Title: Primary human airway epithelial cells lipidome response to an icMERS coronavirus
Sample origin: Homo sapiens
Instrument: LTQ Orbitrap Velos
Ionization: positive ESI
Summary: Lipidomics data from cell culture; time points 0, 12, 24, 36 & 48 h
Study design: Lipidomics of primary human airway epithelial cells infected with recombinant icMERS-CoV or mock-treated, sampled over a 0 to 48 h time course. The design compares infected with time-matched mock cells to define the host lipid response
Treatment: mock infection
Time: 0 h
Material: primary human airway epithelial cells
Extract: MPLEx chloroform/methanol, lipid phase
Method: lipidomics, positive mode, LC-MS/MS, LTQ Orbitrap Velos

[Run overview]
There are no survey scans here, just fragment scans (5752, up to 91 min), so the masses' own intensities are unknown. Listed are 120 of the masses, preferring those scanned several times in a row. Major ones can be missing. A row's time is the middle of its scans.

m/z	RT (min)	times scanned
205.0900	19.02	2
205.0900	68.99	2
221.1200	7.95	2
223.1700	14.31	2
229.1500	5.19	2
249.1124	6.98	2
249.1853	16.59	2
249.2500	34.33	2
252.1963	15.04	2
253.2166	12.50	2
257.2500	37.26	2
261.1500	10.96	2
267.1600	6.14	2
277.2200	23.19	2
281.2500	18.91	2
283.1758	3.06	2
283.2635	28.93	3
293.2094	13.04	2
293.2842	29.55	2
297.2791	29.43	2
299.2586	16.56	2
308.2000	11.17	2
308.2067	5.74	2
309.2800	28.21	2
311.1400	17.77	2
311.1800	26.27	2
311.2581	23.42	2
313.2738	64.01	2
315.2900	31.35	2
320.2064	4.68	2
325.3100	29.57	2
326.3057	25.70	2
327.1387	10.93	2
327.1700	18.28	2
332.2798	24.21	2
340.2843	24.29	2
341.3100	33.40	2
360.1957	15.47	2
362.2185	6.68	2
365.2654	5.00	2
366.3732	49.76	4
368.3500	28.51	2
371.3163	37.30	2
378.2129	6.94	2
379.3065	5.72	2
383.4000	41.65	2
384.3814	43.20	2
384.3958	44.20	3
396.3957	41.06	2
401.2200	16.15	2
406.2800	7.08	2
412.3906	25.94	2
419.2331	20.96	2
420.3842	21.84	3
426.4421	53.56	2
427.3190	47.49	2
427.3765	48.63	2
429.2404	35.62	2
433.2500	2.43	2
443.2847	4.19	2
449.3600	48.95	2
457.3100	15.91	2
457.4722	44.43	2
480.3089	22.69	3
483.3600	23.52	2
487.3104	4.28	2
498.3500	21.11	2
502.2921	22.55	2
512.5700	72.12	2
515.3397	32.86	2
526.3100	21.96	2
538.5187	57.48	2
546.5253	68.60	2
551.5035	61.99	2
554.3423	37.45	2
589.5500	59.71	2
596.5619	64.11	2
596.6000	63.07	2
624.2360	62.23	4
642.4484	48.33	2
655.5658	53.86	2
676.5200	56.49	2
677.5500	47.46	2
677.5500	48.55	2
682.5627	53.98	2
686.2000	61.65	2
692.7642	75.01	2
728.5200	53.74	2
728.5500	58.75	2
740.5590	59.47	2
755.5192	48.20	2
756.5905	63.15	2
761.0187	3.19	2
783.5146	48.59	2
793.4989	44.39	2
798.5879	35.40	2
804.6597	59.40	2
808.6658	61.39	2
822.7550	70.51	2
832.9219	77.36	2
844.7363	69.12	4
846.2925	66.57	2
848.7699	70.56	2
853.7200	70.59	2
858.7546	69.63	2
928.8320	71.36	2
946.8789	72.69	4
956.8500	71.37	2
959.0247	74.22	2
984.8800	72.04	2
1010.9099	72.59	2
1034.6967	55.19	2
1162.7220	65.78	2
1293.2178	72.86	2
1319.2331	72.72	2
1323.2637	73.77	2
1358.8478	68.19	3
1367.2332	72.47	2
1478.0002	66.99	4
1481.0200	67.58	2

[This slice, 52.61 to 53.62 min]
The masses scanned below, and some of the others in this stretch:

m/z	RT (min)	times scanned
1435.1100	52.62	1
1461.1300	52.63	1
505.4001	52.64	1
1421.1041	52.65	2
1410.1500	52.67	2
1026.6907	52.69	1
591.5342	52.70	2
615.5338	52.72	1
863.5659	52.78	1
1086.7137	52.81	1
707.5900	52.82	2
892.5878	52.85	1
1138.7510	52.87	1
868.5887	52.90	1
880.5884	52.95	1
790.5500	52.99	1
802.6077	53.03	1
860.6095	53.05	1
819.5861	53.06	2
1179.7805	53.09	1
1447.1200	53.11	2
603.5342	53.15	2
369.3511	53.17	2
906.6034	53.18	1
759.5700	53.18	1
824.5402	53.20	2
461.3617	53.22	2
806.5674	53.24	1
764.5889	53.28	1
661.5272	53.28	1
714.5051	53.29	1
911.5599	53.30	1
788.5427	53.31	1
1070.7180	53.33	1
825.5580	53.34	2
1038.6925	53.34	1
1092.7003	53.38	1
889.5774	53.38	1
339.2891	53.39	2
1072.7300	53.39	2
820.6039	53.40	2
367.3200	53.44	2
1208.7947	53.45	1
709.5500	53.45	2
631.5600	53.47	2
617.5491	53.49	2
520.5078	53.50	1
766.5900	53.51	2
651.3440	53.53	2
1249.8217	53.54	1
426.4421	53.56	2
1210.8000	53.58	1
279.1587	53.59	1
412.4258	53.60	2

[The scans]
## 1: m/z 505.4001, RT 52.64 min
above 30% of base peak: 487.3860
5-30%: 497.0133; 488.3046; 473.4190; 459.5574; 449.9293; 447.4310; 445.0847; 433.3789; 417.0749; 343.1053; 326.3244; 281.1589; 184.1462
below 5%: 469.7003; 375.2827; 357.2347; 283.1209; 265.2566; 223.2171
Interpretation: Best ion formula, uncertain: C30H53N2O4+.

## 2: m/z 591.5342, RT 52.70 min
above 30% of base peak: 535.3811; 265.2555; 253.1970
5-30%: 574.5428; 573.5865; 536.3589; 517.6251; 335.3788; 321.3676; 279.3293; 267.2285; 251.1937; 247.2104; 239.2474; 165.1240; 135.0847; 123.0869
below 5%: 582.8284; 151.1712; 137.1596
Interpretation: Best ion formula, uncertain: C38H71O4+.

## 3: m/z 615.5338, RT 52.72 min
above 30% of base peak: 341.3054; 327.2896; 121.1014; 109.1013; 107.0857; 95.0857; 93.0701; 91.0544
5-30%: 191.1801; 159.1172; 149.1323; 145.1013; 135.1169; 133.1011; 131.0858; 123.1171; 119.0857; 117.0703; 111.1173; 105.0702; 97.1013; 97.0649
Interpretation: Best ion formula, uncertain: C40H71O4+. Confidence 0.87.
Peak assignments:
91.0544: C7H7+
93.0701: C7H9+
95.0857: C7H11+
97.0649: C6H9O+
97.1013: C7H13+
105.0702: C8H9+
107.0857: C8H11+
109.1013: C8H13+
111.1173: C8H15+
117.0703: C9H9+
119.0857: C9H11+
121.1014: C9H13+
123.1171: C9H15+
131.0858: C10H11+
133.1011: C10H13+
135.1169: C10H15+
145.1013: C11H13+
149.1323: C11H17+
159.1172: C12H15+
191.1801: C14H23+
327.2896: C20H39O3+
341.3054: C21H41O3+

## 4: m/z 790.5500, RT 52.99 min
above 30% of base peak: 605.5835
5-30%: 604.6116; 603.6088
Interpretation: Best ion formula, uncertain: C42H79NO10P+. The selected precursor is its M+2 isotope peak.

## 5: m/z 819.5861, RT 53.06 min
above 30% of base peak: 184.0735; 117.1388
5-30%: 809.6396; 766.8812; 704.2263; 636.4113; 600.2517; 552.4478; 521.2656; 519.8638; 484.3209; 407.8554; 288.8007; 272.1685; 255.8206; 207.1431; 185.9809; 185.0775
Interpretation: A weak lead: PS 37:2, C43H80NO10P, [M+NH4]+. Confidence 0.51.
Peak assignments:
117.1388: C6H17N2+
184.0735: C5H15NO4P+
185.9809: C2H5NO7P+
484.3209: C26H47NO5P+
521.2656: C23H42N2O9P+

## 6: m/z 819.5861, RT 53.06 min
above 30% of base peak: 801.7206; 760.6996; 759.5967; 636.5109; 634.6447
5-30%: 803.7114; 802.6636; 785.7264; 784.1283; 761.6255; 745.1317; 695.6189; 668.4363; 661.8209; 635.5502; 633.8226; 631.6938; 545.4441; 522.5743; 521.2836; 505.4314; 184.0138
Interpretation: Best ion formula, uncertain: C43H84N2O10P+. This scan alone may not settle the call.

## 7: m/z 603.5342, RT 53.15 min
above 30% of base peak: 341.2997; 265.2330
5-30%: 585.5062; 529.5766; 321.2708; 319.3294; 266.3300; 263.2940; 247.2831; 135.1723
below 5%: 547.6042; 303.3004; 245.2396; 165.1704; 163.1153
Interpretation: Best ion formula, uncertain: C39H71O4+.

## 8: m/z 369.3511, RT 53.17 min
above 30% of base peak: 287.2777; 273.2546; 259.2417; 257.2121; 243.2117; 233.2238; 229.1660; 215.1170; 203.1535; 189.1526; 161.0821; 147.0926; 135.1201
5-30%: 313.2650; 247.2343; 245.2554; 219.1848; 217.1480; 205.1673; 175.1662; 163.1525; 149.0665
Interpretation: Best ion formula, uncertain: C27H45+. Some main peaks are unassigned, so the spectrum may be mixed.

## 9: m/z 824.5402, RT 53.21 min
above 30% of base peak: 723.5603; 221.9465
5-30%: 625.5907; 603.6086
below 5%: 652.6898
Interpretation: The ion is C43H80NNaO10P+. This scan alone may not settle the call. Some main peaks are unassigned, so the spectrum may be mixed.

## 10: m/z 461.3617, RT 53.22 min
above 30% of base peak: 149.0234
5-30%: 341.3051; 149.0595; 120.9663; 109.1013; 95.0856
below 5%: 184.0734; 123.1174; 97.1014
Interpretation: Likely formula C29H48O4 ([M+H]+, ion C29H49O4+). Confidence 0.87.
Structure candidates for C29H48O4 [M+H]+, most likely first:
0.19 1-O-decyl 2-O-undecyl benzene-1,2-dicarboxylate, CCCCCCCCCCCOC(=O)c1ccccc1C(=O)OCCCCCCCCCC
0.07 2-henicosoxycarbonylbenzoic acid, CCCCCCCCCCCCCCCCCCCCCOC(=O)c1ccccc1C(=O)O
0.03 1-O-decyl 2-O-(9-methyldecyl) benzene-1,2-dicarboxylate, CCCCCCCCCCOC(=O)c1ccccc1C(=O)OCCCCCCCCC(C)C
0.71 other
Peak assignments:
95.0856: C7H11+
97.1014: C7H13+
109.1013: C8H13+
123.1174: C9H15+
149.0234: C8H5O3+
149.0595: C9H9O2+
341.3051: C21H41O3+

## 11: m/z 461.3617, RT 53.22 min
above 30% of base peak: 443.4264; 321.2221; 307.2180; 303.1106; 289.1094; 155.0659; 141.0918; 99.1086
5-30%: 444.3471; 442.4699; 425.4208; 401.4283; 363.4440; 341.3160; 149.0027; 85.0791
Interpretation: The ion is C29H49O4+. This scan alone may not settle the call. Some main peaks are unassigned, so the spectrum may be mixed.

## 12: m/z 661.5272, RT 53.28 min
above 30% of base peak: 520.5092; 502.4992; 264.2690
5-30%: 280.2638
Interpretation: Likely the lipid PE-Cer 34:1;O2 (C36H73N2O6P, [M+H]+). Confidence 0.83.
Peak assignments:
264.2690: C18H34N+
280.2638: C18H34NO+
502.4992: C34H64NO+
520.5092: C34H66NO2+

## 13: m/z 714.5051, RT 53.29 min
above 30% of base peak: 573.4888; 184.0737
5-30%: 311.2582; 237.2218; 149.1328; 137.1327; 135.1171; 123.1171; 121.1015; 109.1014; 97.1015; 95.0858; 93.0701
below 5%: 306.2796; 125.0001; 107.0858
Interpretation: The ion is C39H73NO8P+. Confidence 0.98. Class: Glycerophospholipids.
Peak assignments:
93.0701: C7H9+
95.0858: C7H11+
97.1015: C7H13+
107.0858: C8H11+
109.1014: C8H13+
121.1015: C9H13+
123.1171: C9H15+
125.0001: C2H6O4P+
135.1171: C10H15+
137.1327: C10H17+
149.1328: C11H17+
184.0737: C5H15NO4P+
237.2218: C16H29O+
306.2796: C20H36NO+
311.2582: C19H35O3+
573.4888: C37H65O4+

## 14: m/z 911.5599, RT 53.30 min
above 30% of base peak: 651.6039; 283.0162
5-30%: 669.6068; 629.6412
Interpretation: Likely formula C47H85O13P ([M+Na]+, ion C47H85NaO13P+). Confidence 0.74.

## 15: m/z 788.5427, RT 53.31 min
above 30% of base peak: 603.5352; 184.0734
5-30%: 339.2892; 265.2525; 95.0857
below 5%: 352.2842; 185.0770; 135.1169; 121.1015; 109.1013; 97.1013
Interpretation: [M+H]+ of PS 36:2, C42H78NO10P (rule-based lipid annotation).
Peak assignments:
95.0857: C7H11+
97.1013: C7H13+
109.1013: C8H13+
121.1015: C9H13+
135.1169: C10H15+
265.2525: C18H33O+
339.2892: C21H39O3+
352.2842: C21H38NO3+
603.5352: C39H71O4+

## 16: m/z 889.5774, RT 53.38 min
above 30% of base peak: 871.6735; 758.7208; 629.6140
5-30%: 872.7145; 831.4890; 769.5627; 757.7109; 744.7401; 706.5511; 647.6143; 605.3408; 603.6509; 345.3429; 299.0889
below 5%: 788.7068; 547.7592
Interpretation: Elutes with scan 14, and together they fit one molecule, C47H85O13P, as [M+Na]+ there and [M+H]+ here. That would make the ion C47H86O13P+.

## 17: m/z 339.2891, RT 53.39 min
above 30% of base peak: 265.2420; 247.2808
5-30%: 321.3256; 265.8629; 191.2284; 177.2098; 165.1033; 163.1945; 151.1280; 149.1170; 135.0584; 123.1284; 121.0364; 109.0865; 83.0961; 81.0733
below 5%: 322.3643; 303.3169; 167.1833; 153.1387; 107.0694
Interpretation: The ion is C21H39O3+. This scan alone may not settle the call.

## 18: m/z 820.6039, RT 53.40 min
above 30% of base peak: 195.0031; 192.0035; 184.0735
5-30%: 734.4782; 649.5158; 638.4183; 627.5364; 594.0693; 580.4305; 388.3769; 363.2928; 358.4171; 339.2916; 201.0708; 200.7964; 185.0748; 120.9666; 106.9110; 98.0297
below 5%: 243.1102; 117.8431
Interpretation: Best ion formula, uncertain: C44H87NO10P+. Confidence 0.59.
Peak assignments:
184.0735: C5H15NO4P+
201.0708: C16H9+
339.2916: C21H39O3+
388.3769: C23H50NO3+
627.5364: C41H71O4+
649.5158: C36H74O7P+

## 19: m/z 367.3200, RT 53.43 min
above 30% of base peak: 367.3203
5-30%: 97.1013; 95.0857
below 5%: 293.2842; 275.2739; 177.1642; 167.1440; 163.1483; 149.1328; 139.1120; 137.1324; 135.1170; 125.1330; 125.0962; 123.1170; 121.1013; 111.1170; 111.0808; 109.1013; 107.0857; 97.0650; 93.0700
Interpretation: [M+H-H2O]+ of MG 20:1, C23H44O4. Confidence 0.96.
Peak assignments:
93.0700: C7H9+
95.0857: C7H11+
97.0650: C6H9O+
97.1013: C7H13+
107.0857: C8H11+
109.1013: C8H13+
111.0808: C7H11O+
111.1170: C8H15+
121.1013: C9H13+
123.1170: C9H15+
125.0962: C8H13O+
125.1330: C9H17+
135.1170: C10H15+
137.1324: C10H17+
139.1120: C9H15O+
149.1328: C11H17+
163.1483: C12H19+
167.1440: C11H19O+
177.1642: C13H21+
275.2739: C20H35+ loss of C3H8O3
293.2842: C20H37O+ loss of C3H6O2
367.3203: C23H43O3+ (precursor)

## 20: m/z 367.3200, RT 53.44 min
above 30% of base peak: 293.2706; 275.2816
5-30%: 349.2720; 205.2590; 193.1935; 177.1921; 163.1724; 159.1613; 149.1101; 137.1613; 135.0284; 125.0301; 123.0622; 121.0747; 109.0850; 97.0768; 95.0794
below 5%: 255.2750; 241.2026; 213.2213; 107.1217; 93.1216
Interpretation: The ion is C23H43O3+. This scan alone may not settle the call.

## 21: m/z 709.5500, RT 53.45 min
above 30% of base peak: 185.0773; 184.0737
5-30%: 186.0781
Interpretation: Tentative formulas, best first: C37H78N2O8P+ 0.24.

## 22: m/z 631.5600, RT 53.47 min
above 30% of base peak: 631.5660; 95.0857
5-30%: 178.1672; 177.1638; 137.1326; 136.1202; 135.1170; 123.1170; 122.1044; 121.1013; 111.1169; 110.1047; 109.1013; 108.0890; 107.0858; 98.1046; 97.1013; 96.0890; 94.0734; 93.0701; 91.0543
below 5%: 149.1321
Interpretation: Small ions: 149.1321 C11H17+, 137.1326 C10H17+, 135.1170 C10H15+, 123.1170 C9H15+, 121.1013 C9H13+, 111.1169 C8H15+, 109.1013 C8H13+, 107.0858 C8H11+, 97.1013 C7H13+, 95.0857 C7H11+, 93.0701 C7H9+, 91.0543 C7H7+.

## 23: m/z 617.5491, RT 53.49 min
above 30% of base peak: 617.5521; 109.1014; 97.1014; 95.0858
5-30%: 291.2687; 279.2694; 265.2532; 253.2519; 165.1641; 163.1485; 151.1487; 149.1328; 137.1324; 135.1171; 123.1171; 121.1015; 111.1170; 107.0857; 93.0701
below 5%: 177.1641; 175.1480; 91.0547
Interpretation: The ion is C40H73O4+. Confidence 0.94. Class: Glycerolipids.
Peak assignments:
91.0547: C7H7+
93.0701: C7H9+
95.0858: C7H11+
97.1014: C7H13+
107.0857: C8H11+
109.1014: C8H13+
111.1170: C8H15+
121.1015: C9H13+
123.1171: C9H15+
135.1171: C10H15+
137.1324: C10H17+
149.1328: C11H17+
151.1487: C11H19+
163.1485: C12H19+
165.1641: C12H21+
175.1480: C13H19+
177.1641: C13H21+
253.2519: C17H33O+
265.2532: C18H33O+
279.2694: C19H35O+
291.2687: C20H35O+
617.5521: C40H73O4+ (precursor)

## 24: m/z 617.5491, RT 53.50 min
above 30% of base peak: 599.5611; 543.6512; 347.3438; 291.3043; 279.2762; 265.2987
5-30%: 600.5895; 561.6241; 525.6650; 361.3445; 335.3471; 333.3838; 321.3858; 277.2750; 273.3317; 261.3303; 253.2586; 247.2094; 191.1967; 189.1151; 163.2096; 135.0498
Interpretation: The ion is C40H73O4+. This scan alone may not settle the call.

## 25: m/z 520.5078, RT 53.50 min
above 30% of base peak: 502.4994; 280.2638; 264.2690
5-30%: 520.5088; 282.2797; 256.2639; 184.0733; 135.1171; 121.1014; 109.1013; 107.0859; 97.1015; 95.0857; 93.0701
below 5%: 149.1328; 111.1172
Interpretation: [M+H-H2O]+ of Cer 18:1;O2/16:0, C34H67NO3 (rule-based lipid annotation).
Peak assignments:
93.0701: C7H9+
95.0857: C7H11+
97.1015: C7H13+
107.0859: C8H11+
109.1013: C8H13+
111.1172: C8H15+
121.1014: C9H13+
135.1171: C10H15+
149.1328: C11H17+
256.2639: C16H34NO+
264.2690: C18H34N+
280.2638: C18H34NO+
282.2797: C18H36NO+
502.4994: C34H64NO+ loss of H2O
520.5088: C34H66NO2+ (precursor)

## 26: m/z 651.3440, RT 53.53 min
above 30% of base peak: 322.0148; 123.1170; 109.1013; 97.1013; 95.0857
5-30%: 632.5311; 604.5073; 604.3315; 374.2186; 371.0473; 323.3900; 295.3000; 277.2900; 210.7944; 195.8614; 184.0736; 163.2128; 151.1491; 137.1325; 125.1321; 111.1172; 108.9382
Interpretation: Small ions: 151.1491 C11H19+, 137.1325 C10H17+, 125.1321 C9H17+, 123.1170 C9H15+, 111.1172 C8H15+, 109.1013 C8H13+, 97.1013 C7H13+, 95.0857 C7H11+.

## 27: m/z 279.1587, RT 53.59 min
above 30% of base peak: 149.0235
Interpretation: Likely formula C16H22O4 ([M+H]+, ion C16H23O4+). Confidence 0.83. Class: Benzene and substituted derivatives.
Peak assignments:
149.0235: C8H5O3+

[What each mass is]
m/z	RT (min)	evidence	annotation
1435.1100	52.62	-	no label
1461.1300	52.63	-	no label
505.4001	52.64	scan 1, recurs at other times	tentatively C30H53N2O4+ (perhaps background, or a peak's tail)
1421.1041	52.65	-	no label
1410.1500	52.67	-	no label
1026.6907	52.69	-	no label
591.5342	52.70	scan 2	tentatively C38H71O4+
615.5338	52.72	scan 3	tentatively C40H71O4+
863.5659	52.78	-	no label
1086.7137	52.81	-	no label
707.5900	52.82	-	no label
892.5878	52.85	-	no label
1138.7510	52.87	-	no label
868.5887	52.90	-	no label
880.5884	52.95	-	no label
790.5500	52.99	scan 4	perhaps an isotope peak of C42H79NO10P+
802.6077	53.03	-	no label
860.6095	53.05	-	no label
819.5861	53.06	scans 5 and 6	tentatively PS 37:2, C43H80NO10P [M+NH4]+
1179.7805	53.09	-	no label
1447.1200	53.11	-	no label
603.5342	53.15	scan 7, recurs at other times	tentatively C39H71O4+ (perhaps background, or a peak's tail)
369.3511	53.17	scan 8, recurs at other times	tentatively C27H45+ (the spectrum may be mixed) (perhaps background, or a peak's tail)
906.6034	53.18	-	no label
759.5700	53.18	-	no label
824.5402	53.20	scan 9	probably C43H80NNaO10P+ (the spectrum may be mixed)
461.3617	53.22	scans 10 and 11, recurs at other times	probably C29H48O4 [M+H]+ (perhaps background, or a peak's tail)
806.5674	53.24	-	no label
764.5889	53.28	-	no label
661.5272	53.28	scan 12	likely PE-Cer 34:1;O2, C36H73N2O6P [M+H]+
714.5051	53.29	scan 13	C39H73NO8P+
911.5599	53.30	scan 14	probably C47H85O13P [M+Na]+
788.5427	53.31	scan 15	PS 36:2, C42H78NO10P [M+H]+
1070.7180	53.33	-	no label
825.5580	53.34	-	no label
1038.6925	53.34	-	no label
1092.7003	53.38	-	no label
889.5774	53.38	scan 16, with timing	probably [M+H]+ of the molecule that gives 911.5599 (C47H85O13P)
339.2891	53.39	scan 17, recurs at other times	probably C21H39O3+ (perhaps background, or a peak's tail)
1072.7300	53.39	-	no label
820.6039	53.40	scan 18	tentatively C44H87NO10P+
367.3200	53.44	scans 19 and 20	MG 20:1, C23H44O4 [M+H-H2O]+
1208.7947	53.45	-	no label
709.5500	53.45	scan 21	no label
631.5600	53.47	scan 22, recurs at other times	no label (perhaps background, or a peak's tail)
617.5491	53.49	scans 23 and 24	C40H73O4+
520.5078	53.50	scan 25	Cer 18:1;O2/16:0, C34H67NO3 [M+H-H2O]+
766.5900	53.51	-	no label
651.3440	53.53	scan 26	no label
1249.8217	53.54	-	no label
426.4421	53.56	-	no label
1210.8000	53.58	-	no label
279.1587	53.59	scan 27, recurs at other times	probably C16H22O4 [M+H]+ (perhaps background, or a peak's tail)
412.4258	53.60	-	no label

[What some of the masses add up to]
- At 53.30 min, 2 masses probably come from one molecule, C47H85O13P: 911.5599 [M+Na]+ and 889.5774 [M+H]+.